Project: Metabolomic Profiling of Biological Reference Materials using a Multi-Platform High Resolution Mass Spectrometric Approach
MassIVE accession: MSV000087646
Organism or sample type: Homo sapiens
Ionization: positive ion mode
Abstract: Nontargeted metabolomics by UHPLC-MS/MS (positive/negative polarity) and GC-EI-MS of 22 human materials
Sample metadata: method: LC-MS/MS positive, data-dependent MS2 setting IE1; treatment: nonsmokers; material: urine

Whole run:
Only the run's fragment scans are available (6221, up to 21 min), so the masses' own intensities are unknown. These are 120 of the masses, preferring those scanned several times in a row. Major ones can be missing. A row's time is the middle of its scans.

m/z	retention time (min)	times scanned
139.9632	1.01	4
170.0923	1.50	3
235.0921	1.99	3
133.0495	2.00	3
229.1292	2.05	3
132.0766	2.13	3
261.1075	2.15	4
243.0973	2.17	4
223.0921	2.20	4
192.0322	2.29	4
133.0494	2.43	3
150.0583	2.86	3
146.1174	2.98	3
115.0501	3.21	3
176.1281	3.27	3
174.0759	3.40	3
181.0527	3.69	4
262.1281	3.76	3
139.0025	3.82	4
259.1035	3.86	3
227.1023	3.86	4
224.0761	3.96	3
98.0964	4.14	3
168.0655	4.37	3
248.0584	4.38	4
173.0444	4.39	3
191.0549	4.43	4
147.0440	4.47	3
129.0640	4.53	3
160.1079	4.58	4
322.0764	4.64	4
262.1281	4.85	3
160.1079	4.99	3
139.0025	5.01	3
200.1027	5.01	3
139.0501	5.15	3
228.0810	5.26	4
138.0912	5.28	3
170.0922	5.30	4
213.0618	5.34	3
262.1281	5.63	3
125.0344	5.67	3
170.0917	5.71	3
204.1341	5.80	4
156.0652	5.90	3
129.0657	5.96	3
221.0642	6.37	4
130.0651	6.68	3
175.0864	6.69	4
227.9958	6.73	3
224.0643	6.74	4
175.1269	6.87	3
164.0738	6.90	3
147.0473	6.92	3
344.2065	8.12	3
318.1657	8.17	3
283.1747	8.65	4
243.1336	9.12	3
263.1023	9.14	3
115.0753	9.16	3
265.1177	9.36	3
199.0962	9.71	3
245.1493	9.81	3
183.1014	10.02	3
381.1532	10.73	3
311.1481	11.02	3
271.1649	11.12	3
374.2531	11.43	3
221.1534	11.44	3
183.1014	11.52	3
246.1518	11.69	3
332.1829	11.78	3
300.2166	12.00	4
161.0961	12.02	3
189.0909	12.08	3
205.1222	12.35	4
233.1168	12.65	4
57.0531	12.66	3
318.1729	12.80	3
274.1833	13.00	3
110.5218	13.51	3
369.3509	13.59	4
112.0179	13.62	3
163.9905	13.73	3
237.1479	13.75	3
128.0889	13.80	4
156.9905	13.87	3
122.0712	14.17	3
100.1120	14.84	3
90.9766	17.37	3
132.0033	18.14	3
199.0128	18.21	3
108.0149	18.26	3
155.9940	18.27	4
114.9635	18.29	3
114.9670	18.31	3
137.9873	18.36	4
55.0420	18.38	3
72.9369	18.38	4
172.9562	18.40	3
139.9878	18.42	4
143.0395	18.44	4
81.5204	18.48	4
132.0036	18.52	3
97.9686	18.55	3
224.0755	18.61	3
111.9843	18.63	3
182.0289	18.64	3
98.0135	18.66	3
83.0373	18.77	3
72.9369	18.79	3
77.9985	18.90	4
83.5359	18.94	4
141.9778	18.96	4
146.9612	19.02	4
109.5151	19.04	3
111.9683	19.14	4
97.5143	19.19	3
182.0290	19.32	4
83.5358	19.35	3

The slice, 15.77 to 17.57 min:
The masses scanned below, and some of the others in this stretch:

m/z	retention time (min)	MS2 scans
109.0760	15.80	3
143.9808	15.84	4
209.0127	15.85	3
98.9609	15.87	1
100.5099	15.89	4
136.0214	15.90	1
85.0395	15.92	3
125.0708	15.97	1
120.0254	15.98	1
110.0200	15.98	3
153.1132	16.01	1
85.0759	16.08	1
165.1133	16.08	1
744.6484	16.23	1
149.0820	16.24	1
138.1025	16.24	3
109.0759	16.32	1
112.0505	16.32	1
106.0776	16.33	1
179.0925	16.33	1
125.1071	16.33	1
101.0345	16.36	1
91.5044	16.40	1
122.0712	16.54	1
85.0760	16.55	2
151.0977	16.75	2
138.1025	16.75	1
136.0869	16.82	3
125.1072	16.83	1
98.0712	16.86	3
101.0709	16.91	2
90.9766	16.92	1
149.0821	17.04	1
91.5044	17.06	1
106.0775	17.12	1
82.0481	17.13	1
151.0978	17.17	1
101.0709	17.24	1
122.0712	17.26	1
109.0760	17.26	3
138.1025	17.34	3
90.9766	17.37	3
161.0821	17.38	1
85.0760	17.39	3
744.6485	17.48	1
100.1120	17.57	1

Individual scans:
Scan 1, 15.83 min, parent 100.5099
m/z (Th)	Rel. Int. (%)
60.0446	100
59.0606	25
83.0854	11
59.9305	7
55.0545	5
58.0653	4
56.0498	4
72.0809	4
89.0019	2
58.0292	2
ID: Formula: undetermined. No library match.

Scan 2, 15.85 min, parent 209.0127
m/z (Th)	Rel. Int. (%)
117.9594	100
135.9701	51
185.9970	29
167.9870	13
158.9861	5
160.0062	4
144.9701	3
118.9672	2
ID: Reads as inorganic or metal-containing ion. Confidence 0.80.

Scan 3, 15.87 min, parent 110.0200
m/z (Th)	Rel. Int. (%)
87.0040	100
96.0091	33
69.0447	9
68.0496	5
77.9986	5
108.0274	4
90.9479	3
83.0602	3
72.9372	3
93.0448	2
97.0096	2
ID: Reads as inorganic or metal-containing ion. A better scan would help confirm this. Confidence 0.90.

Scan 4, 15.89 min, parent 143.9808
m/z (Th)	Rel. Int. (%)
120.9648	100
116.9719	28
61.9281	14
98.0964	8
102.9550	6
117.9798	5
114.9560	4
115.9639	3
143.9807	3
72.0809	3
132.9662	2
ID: Reads as inorganic or metal-containing ion. Confidence 0.80.

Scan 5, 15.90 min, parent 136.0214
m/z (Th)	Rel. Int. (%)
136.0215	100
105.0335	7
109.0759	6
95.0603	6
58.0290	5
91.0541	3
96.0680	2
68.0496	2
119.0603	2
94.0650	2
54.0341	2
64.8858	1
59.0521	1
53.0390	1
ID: Tentative composition C7H6NS+.

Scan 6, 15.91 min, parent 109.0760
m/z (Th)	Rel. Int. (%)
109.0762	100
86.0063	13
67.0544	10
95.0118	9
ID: Tentative composition C6H9N2+.

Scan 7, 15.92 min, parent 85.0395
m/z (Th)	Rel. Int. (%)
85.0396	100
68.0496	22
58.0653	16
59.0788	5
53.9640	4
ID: Tentative composition C3H5N2O+.

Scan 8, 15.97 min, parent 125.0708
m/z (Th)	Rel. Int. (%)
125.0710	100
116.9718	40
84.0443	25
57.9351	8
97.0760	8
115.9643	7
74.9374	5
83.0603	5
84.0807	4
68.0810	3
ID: Neutral losses: CO to 97.0760, C2H2O to 83.0603. Tentative composition C6H9N2O+.

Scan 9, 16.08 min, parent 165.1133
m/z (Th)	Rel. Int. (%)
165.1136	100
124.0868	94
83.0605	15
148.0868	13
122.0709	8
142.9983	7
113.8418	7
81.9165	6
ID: Composition C8H13N4+; not identified further. Confidence 1.00.

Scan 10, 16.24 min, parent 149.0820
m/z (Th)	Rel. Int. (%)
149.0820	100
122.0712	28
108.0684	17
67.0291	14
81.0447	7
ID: Ion C7H9N4+, likely [M+H]+ of C7H8N4; structure open. Confidence 0.93.

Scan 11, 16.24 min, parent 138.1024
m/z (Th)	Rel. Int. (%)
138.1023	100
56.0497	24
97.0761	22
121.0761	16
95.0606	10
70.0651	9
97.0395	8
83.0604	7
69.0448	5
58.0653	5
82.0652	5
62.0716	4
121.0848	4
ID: Composition C7H12N3+; not identified further. Confidence 1.00.

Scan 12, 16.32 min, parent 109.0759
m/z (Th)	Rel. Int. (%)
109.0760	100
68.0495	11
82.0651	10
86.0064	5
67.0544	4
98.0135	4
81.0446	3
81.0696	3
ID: Composition C6H9N2+; not identified further. Confidence 1.00. Class: Diazines.

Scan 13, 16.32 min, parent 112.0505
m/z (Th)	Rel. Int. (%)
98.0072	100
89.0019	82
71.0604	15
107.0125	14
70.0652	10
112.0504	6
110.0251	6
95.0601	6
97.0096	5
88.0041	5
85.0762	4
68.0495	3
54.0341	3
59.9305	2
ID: Tentative composition C4H6N3O+. Some main peaks are unassigned, so the spectrum may be mixed.

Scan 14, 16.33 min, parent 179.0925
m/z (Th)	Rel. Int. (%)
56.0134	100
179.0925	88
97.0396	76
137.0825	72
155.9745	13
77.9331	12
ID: Ion C8H11N4O+, likely [M+H]+ of C8H10N4O; structure open. Confidence 0.91.

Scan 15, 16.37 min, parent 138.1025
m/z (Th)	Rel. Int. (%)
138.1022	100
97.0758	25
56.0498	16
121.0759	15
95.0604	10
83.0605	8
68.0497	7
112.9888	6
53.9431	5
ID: Composition C7H12N3+; not identified further. Confidence 0.98.

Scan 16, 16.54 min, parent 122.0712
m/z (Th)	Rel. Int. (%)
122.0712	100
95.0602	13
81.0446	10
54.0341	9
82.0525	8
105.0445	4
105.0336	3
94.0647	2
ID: Composition C6H8N3+; not identified further. Confidence 1.00.

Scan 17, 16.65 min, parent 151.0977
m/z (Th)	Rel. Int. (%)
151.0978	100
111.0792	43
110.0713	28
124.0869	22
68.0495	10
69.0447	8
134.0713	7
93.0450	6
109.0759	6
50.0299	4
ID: Composition C7H11N4+; not identified further. Confidence 1.00.

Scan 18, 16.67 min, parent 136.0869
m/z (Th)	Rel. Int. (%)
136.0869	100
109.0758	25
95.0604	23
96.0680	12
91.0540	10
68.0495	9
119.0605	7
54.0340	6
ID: Composition C7H10N3+; not identified further. Confidence 1.00.

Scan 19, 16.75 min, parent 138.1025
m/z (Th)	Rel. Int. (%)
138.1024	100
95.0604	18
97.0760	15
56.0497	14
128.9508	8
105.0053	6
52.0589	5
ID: Composition C7H12N3+; not identified further. Confidence 0.98.

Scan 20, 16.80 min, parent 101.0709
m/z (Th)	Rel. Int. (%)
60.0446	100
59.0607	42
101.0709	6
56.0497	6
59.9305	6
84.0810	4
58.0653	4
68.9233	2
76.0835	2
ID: Composition C4H9N2O+; not identified further. Confidence 1.00.

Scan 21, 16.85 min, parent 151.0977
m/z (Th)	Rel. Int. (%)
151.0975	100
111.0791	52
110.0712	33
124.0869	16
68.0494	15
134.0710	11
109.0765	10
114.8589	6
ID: Composition C7H11N4+; not identified further. Confidence 1.00.

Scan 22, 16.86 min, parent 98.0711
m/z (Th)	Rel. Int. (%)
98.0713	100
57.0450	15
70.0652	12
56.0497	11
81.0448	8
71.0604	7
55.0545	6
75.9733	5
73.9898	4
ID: Composition C4H8N3+; not identified further. Confidence 1.00.

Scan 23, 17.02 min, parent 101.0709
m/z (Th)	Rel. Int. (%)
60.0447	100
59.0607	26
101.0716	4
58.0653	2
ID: Composition C4H9N2O+; not identified further. Confidence 1.00.

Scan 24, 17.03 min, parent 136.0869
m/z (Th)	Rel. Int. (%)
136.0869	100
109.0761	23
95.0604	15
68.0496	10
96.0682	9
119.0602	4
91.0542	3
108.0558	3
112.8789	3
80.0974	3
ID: Composition C7H10N3+; not identified further. Confidence 1.00.

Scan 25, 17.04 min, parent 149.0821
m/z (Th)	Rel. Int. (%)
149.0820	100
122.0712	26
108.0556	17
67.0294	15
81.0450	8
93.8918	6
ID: Composition C7H9N4+; not identified further. Confidence 1.00.

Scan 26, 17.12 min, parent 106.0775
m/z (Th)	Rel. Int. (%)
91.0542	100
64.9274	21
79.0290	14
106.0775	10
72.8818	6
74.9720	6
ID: Low-mass fragments fit 91.0542 C7H7+. Possible markers: 91.0542 (benzyl or tropylium). Formula: undetermined. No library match.

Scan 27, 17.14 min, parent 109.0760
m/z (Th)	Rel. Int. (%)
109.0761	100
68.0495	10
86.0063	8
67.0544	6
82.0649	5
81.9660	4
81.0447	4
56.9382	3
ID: Composition C6H9N2+; not identified further. Confidence 1.00. Class: Diazines.

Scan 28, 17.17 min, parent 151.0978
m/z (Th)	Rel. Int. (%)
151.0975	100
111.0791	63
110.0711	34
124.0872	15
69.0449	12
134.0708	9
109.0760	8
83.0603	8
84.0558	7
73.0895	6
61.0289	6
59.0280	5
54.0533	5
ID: Composition C7H11N4+; not identified further. Confidence 1.00.

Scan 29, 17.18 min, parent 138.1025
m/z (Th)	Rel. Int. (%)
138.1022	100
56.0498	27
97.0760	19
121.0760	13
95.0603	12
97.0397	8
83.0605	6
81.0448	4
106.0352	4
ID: Composition C7H12N3+; not identified further. Confidence 1.00.

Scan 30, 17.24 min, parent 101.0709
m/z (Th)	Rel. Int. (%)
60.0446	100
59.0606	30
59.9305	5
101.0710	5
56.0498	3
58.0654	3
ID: Composition C4H9N2O+; not identified further. Confidence 1.00.

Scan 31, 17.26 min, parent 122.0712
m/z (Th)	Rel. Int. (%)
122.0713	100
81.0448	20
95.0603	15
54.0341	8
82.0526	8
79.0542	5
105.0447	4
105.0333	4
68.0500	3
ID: Composition C6H8N3+; not identified further. Confidence 1.00.

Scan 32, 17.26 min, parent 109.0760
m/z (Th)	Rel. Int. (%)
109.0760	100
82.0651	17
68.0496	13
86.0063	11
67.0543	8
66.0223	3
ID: Composition C6H9N2+; not identified further. Confidence 1.00.
Chance of each structure:
- 4,6-dimethyl-1,2-dihydropyrimidin-2-ol, CC1=CC(C)=NC(O)N1 as [M+H-H2O]+ (5%)
- 2,6-dimethylpyrazine, Cc1cncc(C)n1 as [M+H]+ (4%)
- 2,6-dimethyl-4,5-dihydropyrimidin-4-ol, CC1=NC(C)=NC(O)C1 as [M+H-H2O]+ (3%)
- not listed (88%)

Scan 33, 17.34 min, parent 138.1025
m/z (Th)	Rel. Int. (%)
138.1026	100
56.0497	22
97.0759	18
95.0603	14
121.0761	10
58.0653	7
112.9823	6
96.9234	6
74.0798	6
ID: Composition C7H12N3+; not identified further. Confidence 0.98.

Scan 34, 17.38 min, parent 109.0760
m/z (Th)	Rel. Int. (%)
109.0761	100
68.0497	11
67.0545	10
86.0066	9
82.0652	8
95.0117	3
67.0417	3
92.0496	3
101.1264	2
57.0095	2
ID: Composition C6H9N2+; not identified further. Confidence 1.00.

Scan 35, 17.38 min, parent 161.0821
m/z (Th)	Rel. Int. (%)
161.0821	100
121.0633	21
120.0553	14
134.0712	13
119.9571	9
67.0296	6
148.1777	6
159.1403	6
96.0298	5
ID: Composition C8H9N4+; not identified further. Confidence 0.99.

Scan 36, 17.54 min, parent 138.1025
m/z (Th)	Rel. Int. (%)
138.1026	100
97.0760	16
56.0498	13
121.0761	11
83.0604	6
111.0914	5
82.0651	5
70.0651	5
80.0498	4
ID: Composition C7H12N3+; not identified further. Confidence 0.98.

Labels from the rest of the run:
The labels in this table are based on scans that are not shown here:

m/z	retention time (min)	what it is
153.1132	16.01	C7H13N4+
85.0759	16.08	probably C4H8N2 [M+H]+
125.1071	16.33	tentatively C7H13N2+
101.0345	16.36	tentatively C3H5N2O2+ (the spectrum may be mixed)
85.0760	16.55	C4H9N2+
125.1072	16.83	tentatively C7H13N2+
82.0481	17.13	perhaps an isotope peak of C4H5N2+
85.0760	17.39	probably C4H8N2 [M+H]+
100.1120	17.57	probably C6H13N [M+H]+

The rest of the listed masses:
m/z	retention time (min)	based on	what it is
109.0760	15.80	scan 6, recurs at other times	tentatively C6H9N2+ (perhaps background, or a peak's tail)
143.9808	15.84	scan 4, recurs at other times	probably an inorganic or metal-containing ion (perhaps background, or a peak's tail)
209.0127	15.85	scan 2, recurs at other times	probably an inorganic or metal-containing ion (perhaps background, or a peak's tail)
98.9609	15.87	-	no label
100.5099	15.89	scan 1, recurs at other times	no label (perhaps background, or a peak's tail)
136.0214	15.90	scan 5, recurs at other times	tentatively C7H6NS+ (perhaps background, or a peak's tail)
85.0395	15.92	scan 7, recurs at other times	tentatively C3H5N2O+ (perhaps background, or a peak's tail)
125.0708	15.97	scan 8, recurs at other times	tentatively C6H9N2O+ (perhaps background, or a peak's tail)
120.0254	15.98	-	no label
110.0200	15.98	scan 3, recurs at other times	probably an inorganic or metal-containing ion (perhaps background, or a peak's tail)
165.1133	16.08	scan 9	C8H13N4+
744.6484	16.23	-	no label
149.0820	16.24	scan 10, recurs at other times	probably C7H8N4 [M+H]+ (perhaps background, or a peak's tail)
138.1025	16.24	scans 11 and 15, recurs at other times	C7H12N3+ (perhaps background, or a peak's tail)
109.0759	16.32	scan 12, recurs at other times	C6H9N2+ (perhaps background, or a peak's tail)
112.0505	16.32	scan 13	tentatively C4H6N3O+ (the spectrum may be mixed)
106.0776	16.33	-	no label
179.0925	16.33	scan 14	probably C8H10N4O [M+H]+
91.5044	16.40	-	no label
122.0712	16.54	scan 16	C6H8N3+
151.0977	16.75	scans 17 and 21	C7H11N4+
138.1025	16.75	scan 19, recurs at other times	C7H12N3+ (perhaps background, or a peak's tail)
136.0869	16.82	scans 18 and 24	C7H10N3+
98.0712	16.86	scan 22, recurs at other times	C4H8N3+ (perhaps background, or a peak's tail)
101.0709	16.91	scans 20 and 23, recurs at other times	C4H9N2O+ (perhaps background, or a peak's tail)
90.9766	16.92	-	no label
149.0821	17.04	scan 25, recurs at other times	C7H9N4+ (perhaps background, or a peak's tail)
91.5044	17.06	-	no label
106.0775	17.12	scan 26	no label
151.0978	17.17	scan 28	C7H11N4+
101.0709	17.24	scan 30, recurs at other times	C4H9N2O+ (perhaps background, or a peak's tail)
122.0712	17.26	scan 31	C6H8N3+
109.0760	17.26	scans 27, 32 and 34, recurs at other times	C6H9N2+ (perhaps background, or a peak's tail)
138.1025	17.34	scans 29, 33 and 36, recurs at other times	C7H12N3+ (perhaps background, or a peak's tail)
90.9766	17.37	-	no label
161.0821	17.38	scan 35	C8H9N4+
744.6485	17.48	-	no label